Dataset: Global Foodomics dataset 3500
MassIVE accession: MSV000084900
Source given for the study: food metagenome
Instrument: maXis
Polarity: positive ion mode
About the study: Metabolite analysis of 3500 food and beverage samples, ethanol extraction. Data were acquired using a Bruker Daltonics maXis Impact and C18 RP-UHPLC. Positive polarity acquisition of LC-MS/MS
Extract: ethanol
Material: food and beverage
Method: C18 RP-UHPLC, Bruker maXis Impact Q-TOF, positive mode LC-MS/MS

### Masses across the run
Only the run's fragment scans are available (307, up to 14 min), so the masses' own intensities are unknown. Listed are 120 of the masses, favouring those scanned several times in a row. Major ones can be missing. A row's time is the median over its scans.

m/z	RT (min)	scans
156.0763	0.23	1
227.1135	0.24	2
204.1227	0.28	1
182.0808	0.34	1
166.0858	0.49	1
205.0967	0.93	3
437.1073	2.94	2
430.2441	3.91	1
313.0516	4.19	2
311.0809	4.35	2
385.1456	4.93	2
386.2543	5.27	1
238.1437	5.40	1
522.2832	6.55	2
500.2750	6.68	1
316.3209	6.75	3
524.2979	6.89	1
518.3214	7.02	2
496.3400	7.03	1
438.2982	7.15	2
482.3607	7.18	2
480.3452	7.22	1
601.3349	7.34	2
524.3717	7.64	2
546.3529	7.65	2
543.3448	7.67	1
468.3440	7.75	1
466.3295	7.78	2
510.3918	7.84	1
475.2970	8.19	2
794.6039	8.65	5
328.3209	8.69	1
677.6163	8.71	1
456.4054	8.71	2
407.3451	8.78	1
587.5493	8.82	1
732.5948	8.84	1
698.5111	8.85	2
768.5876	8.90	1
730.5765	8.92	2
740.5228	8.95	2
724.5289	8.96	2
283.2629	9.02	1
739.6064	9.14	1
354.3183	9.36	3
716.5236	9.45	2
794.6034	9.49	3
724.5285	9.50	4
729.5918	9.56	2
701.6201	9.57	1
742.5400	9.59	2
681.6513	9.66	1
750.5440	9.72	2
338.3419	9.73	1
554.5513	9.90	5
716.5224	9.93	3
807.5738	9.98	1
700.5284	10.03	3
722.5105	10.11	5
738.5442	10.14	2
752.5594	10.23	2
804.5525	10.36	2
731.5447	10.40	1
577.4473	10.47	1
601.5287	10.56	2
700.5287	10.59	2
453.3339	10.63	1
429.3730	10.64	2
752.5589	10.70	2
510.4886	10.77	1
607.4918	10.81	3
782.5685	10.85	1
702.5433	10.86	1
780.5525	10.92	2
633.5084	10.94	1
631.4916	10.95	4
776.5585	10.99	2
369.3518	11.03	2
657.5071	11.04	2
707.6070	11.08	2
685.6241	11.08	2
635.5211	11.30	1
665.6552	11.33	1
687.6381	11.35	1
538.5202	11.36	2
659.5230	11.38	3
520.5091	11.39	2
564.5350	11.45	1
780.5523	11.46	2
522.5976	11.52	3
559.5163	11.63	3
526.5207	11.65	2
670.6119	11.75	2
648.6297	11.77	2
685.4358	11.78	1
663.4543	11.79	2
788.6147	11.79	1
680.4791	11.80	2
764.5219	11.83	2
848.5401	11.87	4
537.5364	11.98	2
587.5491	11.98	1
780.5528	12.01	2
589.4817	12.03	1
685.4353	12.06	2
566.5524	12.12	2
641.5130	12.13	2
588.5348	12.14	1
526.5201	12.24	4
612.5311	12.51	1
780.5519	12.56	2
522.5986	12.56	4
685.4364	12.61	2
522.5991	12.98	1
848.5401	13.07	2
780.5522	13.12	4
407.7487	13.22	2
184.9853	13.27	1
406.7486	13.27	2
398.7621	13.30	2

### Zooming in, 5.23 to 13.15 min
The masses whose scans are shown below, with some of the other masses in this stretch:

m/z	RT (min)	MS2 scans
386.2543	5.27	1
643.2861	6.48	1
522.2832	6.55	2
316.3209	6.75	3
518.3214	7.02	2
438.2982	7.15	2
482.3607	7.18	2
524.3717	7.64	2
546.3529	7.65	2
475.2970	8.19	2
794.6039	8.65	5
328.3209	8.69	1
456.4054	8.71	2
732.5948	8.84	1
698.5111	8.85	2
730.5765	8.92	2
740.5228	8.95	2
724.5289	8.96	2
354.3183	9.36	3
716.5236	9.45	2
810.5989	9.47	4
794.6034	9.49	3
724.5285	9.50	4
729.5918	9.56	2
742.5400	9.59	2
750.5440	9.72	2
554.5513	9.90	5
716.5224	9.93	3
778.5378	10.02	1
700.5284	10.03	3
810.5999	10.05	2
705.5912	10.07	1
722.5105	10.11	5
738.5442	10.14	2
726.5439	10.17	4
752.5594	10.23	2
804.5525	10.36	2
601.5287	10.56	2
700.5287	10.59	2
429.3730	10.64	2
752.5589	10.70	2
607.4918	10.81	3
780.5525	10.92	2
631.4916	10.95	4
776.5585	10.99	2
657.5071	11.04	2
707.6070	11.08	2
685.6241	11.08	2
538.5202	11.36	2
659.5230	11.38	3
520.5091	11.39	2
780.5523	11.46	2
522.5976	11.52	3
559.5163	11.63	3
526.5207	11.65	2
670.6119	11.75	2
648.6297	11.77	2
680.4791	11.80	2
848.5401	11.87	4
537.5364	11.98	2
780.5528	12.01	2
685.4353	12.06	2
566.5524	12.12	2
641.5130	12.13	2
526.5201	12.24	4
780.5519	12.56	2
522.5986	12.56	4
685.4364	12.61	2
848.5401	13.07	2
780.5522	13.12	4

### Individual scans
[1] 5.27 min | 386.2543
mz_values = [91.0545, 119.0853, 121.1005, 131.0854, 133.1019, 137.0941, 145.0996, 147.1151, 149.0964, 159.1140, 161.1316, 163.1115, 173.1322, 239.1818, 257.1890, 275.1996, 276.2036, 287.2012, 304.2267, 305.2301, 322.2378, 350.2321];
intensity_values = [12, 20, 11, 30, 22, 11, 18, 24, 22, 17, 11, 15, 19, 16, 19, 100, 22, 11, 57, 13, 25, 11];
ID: Likely formula C20H35NO6 ([M+H]+, ion C20H36NO6+). (p = 0.96). Class: Carboxylic acids and derivatives.
Peak formulas, by exact mass:
  91.0545: C7H7+
  119.0853: C9H11+
  121.1005: C9H13+
  131.0854: C10H11+
  149.0964: C10H13O+
  161.1316: C12H17+
  163.1115: C11H15O+
  173.1322: C13H17+
  257.1890: C18H25O+
  275.1996: C18H27O2+
  304.2267: C19H30NO2+
  322.2378: C19H32NO3+
  350.2321: C20H32NO4+

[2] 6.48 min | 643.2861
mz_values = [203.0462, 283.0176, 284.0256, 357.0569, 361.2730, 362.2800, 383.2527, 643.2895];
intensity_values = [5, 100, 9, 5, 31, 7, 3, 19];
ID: [M+Na]+ of LPI 20:4, C29H49O12P. (p = 0.92).
Peak formulas, by exact mass:
  283.0176: C6H13NaO9P+
  357.0569: C11H18O11P+
  361.2730: C23H37O3+
  643.2895: C29H49NaO12P+ (precursor)

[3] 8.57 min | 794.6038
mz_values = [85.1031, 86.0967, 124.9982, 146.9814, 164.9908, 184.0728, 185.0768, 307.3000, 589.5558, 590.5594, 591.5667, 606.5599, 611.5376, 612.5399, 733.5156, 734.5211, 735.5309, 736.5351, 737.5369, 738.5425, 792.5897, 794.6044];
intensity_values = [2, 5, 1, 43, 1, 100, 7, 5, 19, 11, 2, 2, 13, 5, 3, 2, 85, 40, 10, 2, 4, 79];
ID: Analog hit: PC 36:1 | [M+Na]+ | delta -15.9949 | -O. Likely C44H86NO7P, observed as [M+Na]+. The formula is firmer than the structure.
Peak formulas, by exact mass:
  146.9814: C2H5NaO4P+
  589.5558: C39H73O3+
  735.5309: C41H77NaO7P+
  794.6044: C44H86NNaO7P+ (precursor)

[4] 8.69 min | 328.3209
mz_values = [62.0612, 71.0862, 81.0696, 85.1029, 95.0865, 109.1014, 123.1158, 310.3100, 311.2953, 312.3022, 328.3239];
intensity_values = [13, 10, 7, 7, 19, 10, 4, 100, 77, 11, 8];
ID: NAE 18:0, CCCCCCCCCCCCCCCCCC(=O)NCCO or a close isomer (C20H41NO2, [M+H]+). (p = 0.96). Class: Organonitrogen compounds.
Peak formulas, by exact mass:
  71.0862: C5H11+
  81.0696: C6H9+
  109.1014: C8H13+
  123.1158: C9H15+
  310.3100: C20H40NO+
  328.3239: C20H42NO2+ (precursor)

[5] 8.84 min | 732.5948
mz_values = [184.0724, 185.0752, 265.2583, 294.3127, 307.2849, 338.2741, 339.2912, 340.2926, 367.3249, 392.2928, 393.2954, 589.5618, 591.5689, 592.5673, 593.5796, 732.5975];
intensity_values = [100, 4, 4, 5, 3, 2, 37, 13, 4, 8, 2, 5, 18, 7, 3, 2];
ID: Composition C41H83NO7P+; not identified further. (p = 0.98).
Peak formulas, by exact mass:
  339.2912: C24H37N+•
  591.5689: C39H75O3+
  592.5673: C38H74NO3+

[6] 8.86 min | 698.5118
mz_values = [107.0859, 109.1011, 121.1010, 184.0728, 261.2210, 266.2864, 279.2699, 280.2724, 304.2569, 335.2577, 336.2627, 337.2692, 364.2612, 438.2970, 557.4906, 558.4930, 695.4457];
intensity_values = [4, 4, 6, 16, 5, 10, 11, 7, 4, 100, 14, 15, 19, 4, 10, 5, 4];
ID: Composition C39H73NO7P+; not identified further. (p = 0.97). Class: Glycerophospholipids.
Peak formulas, by exact mass:
  107.0859: C8H11+
  121.1010: C9H13+
  261.2210: C18H29O+
  335.2577: C21H35O3+
  557.4906: C37H65O3+

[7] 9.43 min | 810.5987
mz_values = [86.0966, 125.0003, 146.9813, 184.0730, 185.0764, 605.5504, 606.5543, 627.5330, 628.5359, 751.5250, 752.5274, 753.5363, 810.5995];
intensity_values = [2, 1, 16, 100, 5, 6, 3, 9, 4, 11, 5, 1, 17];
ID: Likely formula C46H84NO8P ([M+H]+, ion C46H85NO8P+). (p = 0.94). Class: Glycerophospholipids.
Peak formulas, by exact mass:
  605.5504: C39H73O4+
  627.5330: C41H71O4+
  751.5250: C43H76O8P+
  810.5995: C46H85NO8P+ (precursor)

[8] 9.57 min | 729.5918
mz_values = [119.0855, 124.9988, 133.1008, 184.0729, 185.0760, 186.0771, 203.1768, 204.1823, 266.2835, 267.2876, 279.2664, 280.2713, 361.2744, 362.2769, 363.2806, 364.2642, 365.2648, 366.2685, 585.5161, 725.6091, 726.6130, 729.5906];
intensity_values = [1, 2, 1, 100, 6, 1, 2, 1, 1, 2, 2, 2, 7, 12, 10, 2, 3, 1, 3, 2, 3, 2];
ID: sphingomyelin; SM 36:2;O2; C41H81N2O6P; [M+H]+. Only the total of carbons and double bonds is known.

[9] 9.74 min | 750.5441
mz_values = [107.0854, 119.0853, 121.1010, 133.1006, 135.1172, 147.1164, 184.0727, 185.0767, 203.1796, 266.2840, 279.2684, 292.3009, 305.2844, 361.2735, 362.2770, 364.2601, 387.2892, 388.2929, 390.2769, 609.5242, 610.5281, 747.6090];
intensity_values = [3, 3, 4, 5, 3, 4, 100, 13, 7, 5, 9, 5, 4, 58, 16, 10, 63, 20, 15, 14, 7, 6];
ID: Composition C43H77NO7P+; not identified further. (p = 0.95).
Peak formulas, by exact mass:
  133.1006: C10H13+
  203.1796: C15H23+
  266.2840: C18H36N+
  279.2684: C19H35O+
  361.2735: C23H37O3+
  364.2601: C18H39NO4P+
  387.2892: C25H39O3+
  609.5242: C41H69O3+

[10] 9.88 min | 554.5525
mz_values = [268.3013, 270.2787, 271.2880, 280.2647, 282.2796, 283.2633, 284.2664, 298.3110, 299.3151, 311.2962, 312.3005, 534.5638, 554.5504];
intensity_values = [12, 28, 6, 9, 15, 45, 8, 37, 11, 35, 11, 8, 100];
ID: Composition C35H72NO3+; not identified further. (p = 0.96).
Peak formulas, by exact mass:
  270.2787: C17H36NO+
  282.2796: C18H36NO+
  283.2633: C18H35O2+
  298.3110: C19H40NO+
  554.5504: C35H72NO3+ (precursor)

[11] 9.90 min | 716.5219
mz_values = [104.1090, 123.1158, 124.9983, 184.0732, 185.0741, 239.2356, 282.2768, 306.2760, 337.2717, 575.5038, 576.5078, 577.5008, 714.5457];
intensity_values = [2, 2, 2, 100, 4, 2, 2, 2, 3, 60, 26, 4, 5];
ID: Composition C39H75NO8P+; not identified further. (p = 1.00). Class: Glycerophospholipids.
Peak formulas, by exact mass:
  575.5038: C37H67O4+

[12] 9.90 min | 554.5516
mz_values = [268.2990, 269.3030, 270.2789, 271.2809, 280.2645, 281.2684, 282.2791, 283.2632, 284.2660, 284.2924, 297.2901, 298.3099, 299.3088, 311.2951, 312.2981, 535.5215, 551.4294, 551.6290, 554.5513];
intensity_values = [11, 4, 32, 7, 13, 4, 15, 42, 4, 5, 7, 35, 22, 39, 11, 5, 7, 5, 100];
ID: Composition C35H72NO3+; not identified further. (p = 0.96).
Peak formulas, by exact mass:
  268.2990: C18H38N+
  270.2789: C17H36NO+
  282.2791: C18H36NO+
  283.2632: C18H35O2+
  298.3099: C19H40NO+
  311.2951: C20H39O2+
  554.5513: C35H72NO3+ (precursor)

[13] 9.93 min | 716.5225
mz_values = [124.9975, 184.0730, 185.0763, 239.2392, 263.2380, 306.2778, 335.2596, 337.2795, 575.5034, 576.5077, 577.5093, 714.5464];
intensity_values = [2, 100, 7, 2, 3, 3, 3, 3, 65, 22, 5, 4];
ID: Composition C39H75NO8P+; not identified further. (p = 1.00). Class: Glycerophospholipids.
Peak formulas, by exact mass:
  575.5034: C37H67O4+

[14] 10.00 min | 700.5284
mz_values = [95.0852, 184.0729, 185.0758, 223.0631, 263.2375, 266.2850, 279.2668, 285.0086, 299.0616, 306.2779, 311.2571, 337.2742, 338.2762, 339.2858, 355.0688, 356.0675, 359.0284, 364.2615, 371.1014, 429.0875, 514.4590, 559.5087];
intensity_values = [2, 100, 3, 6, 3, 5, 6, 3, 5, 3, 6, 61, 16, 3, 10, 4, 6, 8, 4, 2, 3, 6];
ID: Composition C39H75NO7P+; not identified further. (p = 0.99). Class: Glycerophospholipids.
Peak formulas, by exact mass:
  279.2668: C19H35O+
  311.2571: C19H35O3+
  337.2742: C21H37O3+
  559.5087: C37H67O3+

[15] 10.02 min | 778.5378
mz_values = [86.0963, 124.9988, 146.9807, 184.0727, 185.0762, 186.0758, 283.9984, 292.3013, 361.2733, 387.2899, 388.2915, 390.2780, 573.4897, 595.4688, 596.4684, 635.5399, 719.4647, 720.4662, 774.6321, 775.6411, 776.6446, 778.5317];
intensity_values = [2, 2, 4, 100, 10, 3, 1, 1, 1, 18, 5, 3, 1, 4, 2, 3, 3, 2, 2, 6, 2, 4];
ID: [M+H]+ of PC 36:6, C44H76NO8P. (p = 1.00).
Peak formulas, by exact mass:
  387.2899: C25H39O3+
  778.5317: C44H77NO8P+ (precursor)

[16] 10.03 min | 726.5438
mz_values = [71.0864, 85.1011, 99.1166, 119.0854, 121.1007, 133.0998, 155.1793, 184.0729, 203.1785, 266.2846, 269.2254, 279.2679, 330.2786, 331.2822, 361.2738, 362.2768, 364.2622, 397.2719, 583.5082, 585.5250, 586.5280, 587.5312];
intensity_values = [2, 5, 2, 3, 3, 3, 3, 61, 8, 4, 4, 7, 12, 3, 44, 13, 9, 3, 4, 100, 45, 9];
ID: Composition C41H77NO7P+; not identified further. (p = 0.98). Class: Glycerophospholipids.
Peak formulas, by exact mass:
  85.1011: C6H13+
  203.1785: C15H23+
  266.2846: C18H36N+
  269.2254: C20H29+
  279.2679: C19H35O+
  330.2786: C22H36NO+
  361.2738: C23H37O3+
  364.2622: C25H34NO+
  583.5082: C39H67O3+
  585.5250: C39H69O3+

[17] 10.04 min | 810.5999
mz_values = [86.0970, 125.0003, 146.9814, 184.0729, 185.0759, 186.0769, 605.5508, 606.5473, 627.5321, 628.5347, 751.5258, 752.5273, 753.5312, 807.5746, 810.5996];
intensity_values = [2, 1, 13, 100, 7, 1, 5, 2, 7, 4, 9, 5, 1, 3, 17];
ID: Composition C44H86NNaO8P+; not identified further. (p = 0.95).
Peak formulas, by exact mass:
  146.9814: C2H5NaO4P+
  605.5508: C39H73O4+
  751.5258: C41H77NaO8P+
  810.5996: C44H86NNaO8P+ (precursor)

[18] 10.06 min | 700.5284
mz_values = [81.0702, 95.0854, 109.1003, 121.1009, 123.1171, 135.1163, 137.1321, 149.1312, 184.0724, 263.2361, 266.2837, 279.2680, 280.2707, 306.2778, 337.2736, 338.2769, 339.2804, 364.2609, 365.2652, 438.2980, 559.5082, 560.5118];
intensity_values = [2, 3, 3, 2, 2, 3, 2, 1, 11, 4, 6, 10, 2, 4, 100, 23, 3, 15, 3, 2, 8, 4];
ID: Composition C39H75NO7P+; not identified further. (p = 1.00). Class: Glycerophospholipids.
Peak formulas, by exact mass:
  266.2837: C18H36N+
  279.2680: C19H35O+
  337.2736: C21H37O3+
  364.2609: C18H39NO4P+
  559.5082: C37H67O3+

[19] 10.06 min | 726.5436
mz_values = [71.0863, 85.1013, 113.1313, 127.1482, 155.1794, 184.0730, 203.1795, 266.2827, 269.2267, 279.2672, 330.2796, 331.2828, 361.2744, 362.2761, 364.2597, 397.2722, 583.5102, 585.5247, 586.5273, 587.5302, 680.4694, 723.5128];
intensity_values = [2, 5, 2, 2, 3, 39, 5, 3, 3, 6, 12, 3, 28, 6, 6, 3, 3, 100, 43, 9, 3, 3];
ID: Composition C41H77NO7P+; not identified further. (p = 0.98). Class: Glycerophospholipids.
Peak formulas, by exact mass:
  85.1013: C6H13+
  203.1795: C15H23+
  279.2672: C19H35O+
  330.2796: C22H36NO+
  361.2744: C23H37O3+
  364.2597: C18H39NO4P+
  585.5247: C39H69O3+

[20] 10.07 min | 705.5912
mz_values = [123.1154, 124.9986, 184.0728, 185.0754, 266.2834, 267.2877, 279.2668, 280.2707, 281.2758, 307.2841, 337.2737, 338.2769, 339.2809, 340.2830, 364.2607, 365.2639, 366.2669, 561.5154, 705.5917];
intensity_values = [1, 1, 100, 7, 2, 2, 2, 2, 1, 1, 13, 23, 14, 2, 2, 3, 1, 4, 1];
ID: sphingomyelin; SM 34:0;O2; C39H81N2O6P; [M+H]+.
Peak formulas, by exact mass:
  337.2737: C21H37O3+
  705.5917: C39H82N2O6P+ (precursor)

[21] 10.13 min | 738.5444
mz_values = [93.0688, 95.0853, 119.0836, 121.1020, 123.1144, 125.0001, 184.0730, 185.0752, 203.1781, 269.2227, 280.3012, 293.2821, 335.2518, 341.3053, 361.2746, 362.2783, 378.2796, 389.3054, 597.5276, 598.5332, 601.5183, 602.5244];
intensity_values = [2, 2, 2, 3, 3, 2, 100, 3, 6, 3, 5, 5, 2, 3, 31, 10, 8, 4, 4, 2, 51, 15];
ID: Level 3: PC O-34:5 | C42H76NO7P | [M+H]+.
Peak formulas, by exact mass:
  203.1781: C15H23+
  293.2821: C20H37O+
  378.2796: C26H36NO+
  601.5183: C39H69O4+

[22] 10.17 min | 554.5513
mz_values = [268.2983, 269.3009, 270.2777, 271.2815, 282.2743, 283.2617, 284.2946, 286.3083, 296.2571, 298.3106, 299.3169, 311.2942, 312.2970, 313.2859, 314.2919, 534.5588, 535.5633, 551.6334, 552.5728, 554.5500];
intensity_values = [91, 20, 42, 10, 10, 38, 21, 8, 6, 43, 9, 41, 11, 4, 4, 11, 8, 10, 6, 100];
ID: Composition C35H72NO3+; not identified further. (p = 0.96).
Peak formulas, by exact mass:
  268.2983: C18H38N+
  270.2777: C17H36NO+
  283.2617: C18H35O2+
  284.2946: C18H38NO+
  296.2571: C18H34NO2+
  298.3106: C19H40NO+
  311.2942: C20H39O2+
  554.5500: C35H72NO3+ (precursor)

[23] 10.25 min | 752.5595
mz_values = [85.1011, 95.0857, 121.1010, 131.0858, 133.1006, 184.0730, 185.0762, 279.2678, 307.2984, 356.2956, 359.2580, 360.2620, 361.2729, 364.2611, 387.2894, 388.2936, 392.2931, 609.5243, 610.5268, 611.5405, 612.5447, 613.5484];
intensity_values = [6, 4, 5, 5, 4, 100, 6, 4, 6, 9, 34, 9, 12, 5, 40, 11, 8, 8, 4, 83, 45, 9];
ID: Composition C43H79NO7P+; not identified further. (p = 0.92). Class: Glycerophospholipids.
Peak formulas, by exact mass:
  85.1011: C6H13+
  121.1010: C9H13+
  131.0858: C10H11+
  133.1006: C10H13+
  279.2678: C19H35O+
  307.2984: C21H39O+
  359.2580: C23H35O3+
  361.2729: C23H37O3+
  364.2611: C18H39NO4P+
  387.2894: C25H39O3+
  609.5243: C41H69O3+
  611.5405: C41H71O3+
  612.5447: C37H75NO3P+

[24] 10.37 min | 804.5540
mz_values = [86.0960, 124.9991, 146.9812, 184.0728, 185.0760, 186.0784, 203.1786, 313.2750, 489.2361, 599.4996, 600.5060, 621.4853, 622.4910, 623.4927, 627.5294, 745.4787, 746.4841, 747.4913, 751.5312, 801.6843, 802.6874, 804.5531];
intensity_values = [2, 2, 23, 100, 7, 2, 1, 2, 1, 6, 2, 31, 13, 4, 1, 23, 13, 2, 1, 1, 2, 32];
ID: [M+H]+ of PC 38:7, C46H78NO8P. (p = 0.94).
Peak formulas, by exact mass:
  599.4996: C39H67O4+
  745.4787: C43H70O8P+
  746.4841: C43H71O8P+•
  804.5531: C46H79NO8P+ (precursor)

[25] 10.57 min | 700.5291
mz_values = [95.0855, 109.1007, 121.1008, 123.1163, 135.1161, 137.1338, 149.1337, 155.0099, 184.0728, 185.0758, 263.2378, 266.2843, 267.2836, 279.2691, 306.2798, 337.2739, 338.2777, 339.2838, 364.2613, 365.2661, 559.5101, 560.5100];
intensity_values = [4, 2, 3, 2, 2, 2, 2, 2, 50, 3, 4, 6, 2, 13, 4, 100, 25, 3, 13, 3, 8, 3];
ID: Composition C39H75NO7P+; not identified further. (p = 1.00). Class: Glycerophospholipids.
Peak formulas, by exact mass:
  95.0855: C7H11+
  266.2843: C18H36N+
  306.2798: C20H36NO+
  337.2739: C21H37O3+

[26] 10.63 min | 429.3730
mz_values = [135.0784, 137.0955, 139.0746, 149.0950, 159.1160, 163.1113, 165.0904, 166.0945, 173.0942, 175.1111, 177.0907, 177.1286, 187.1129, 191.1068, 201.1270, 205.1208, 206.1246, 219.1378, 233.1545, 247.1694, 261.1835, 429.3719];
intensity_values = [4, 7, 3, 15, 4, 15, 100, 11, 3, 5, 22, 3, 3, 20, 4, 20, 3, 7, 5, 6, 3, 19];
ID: Composition C29H49O2+; not identified further. (p = 0.96). Class: Prenol lipids.
Peak formulas, by exact mass:
  137.0955: C9H13O+
  149.0950: C10H13O+
  163.1113: C11H15O+
  165.0904: C10H13O2+
  175.1111: C12H15O+
  177.0907: C11H13O2+
  191.1068: C12H15O2+
  219.1378: C14H19O2+
  247.1694: C16H23O2+
  429.3719: C29H49O2+ (precursor)

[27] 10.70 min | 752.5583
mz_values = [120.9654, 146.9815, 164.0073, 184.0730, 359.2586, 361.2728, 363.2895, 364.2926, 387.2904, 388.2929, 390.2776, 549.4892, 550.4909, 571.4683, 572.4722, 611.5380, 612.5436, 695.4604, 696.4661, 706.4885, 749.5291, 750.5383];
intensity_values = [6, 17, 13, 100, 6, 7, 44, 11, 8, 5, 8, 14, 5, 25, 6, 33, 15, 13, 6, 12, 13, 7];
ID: Composition C43H79NO7P+; not identified further. (p = 0.92). Class: Glycerophospholipids.
Peak formulas, by exact mass:
  359.2586: C23H35O3+
  361.2728: C23H37O3+
  363.2895: C23H39O3+
  390.2776: C27H36NO+
  611.5380: C41H71O3+

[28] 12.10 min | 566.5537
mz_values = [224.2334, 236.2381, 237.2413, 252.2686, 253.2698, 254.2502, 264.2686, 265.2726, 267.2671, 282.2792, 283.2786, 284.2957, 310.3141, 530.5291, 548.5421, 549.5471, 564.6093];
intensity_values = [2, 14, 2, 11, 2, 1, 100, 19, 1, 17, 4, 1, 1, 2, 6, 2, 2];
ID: Lipid: Cer 18:1;O2/18:0 (C36H71NO3, [M+H]+).
Peak formulas, by exact mass:
  252.2686: C17H34N+
  264.2686: C18H34N+
  282.2792: C18H36NO+

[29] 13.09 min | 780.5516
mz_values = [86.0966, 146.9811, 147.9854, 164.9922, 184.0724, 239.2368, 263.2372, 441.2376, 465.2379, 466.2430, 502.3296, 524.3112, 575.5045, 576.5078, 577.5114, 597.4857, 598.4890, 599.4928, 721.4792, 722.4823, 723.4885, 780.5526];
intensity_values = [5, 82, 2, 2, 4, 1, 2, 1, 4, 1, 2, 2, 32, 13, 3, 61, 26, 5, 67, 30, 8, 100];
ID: Composition C42H80NNaO8P+; not identified further. (p = 0.98).
Peak formulas, by exact mass:
  86.0966: C5H12N+
  146.9811: C2H5NaO4P+
  465.2379: C23H39NaO6P+
  721.4792: C39H71NaO8P+
  780.5526: C42H80NNaO8P+ (precursor)

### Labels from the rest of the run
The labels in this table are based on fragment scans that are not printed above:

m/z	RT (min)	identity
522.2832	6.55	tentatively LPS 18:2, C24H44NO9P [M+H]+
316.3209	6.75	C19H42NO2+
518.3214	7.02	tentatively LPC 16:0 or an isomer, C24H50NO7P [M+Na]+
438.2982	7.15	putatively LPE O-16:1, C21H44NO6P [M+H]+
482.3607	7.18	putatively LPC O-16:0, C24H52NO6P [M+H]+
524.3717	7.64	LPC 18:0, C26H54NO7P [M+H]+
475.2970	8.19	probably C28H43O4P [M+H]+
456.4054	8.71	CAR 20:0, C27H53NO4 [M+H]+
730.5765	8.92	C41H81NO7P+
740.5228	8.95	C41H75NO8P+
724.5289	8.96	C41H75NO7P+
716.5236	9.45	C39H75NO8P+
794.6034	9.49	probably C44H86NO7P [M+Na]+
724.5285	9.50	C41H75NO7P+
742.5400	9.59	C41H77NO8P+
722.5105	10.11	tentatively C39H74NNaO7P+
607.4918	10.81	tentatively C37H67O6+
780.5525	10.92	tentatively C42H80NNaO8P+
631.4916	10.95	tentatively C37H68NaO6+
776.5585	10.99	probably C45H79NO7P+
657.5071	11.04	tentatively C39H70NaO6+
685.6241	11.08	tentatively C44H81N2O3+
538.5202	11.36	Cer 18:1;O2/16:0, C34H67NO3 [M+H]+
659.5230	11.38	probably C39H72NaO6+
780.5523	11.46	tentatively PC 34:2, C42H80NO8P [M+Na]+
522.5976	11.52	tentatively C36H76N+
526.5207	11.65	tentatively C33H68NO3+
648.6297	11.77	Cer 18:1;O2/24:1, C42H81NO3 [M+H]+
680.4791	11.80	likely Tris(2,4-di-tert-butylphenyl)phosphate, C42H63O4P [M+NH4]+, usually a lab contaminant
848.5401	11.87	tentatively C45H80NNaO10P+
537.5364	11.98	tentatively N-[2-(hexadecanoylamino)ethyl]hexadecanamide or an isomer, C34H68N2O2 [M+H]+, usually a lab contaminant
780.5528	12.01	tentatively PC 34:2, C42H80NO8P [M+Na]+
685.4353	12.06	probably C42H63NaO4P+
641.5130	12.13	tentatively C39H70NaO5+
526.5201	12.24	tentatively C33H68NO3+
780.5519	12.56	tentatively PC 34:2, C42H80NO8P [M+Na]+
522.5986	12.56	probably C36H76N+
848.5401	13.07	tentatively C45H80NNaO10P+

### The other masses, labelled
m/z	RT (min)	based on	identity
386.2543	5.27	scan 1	probably C20H35NO6 [M+H]+
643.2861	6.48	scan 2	LPI 20:4, C29H49O12P [M+Na]+
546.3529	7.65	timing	probably [M+Na]+ of the molecule that gives 524.3717 (LPC 18:0)
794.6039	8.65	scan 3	probably C44H86NO7P [M+Na]+
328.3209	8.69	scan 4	NAE 18:0 or an isomer, C20H41NO2 [M+H]+
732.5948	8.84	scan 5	C41H83NO7P+
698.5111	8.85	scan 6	C39H73NO7P+
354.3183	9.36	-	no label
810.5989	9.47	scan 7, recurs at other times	probably C46H84NO8P [M+H]+ (perhaps background, or a peak's tail)
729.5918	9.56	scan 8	SM 36:2;O2, C41H81N2O6P [M+H]+
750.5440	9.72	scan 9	C43H77NO7P+
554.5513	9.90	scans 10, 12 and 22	C35H72NO3+
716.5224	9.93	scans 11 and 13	C39H75NO8P+
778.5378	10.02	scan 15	PC 36:6, C44H76NO8P [M+H]+
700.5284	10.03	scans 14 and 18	C39H75NO7P+
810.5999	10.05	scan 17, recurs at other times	C44H86NNaO8P+ (perhaps background, or a peak's tail)
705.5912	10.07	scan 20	SM 34:0;O2, C39H81N2O6P [M+H]+
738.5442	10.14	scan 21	PC O-34:5, C42H76NO7P [M+H]+
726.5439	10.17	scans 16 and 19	C41H77NO7P+
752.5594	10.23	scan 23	C43H79NO7P+
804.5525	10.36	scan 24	PC 38:7, C46H78NO8P [M+H]+
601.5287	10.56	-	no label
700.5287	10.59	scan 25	C39H75NO7P+
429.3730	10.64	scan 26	C29H49O2+
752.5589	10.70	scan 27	C43H79NO7P+
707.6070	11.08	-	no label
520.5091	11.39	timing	probably [M+H-H2O]+ of the molecule that gives 538.5202 (Cer 18:1;O2/16:0)
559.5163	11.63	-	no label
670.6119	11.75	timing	probably [M+Na]+ of the molecule that gives 648.6297 (Cer 18:1;O2/24:1)
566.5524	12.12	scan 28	Cer 18:1;O2/18:0, C36H71NO3 [M+H]+
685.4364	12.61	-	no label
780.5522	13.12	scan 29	C42H80NNaO8P+

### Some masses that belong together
- At 7.64 min, 2 masses probably come from one molecule, LPC 18:0 (C26H54NO7P): 524.3717 [M+H]+ and 546.3529 [M+Na]+.
- At 11.36 min, 2 masses probably come from one molecule, Cer 18:1;O2/16:0 (C34H67NO3): 538.5202 [M+H]+ and 520.5091 [M+H-H2O]+.
- At 11.77 min, 2 masses probably come from one molecule, Cer 18:1;O2/24:1 (C42H81NO3): 648.6297 [M+H]+ and 670.6119 [M+Na]+.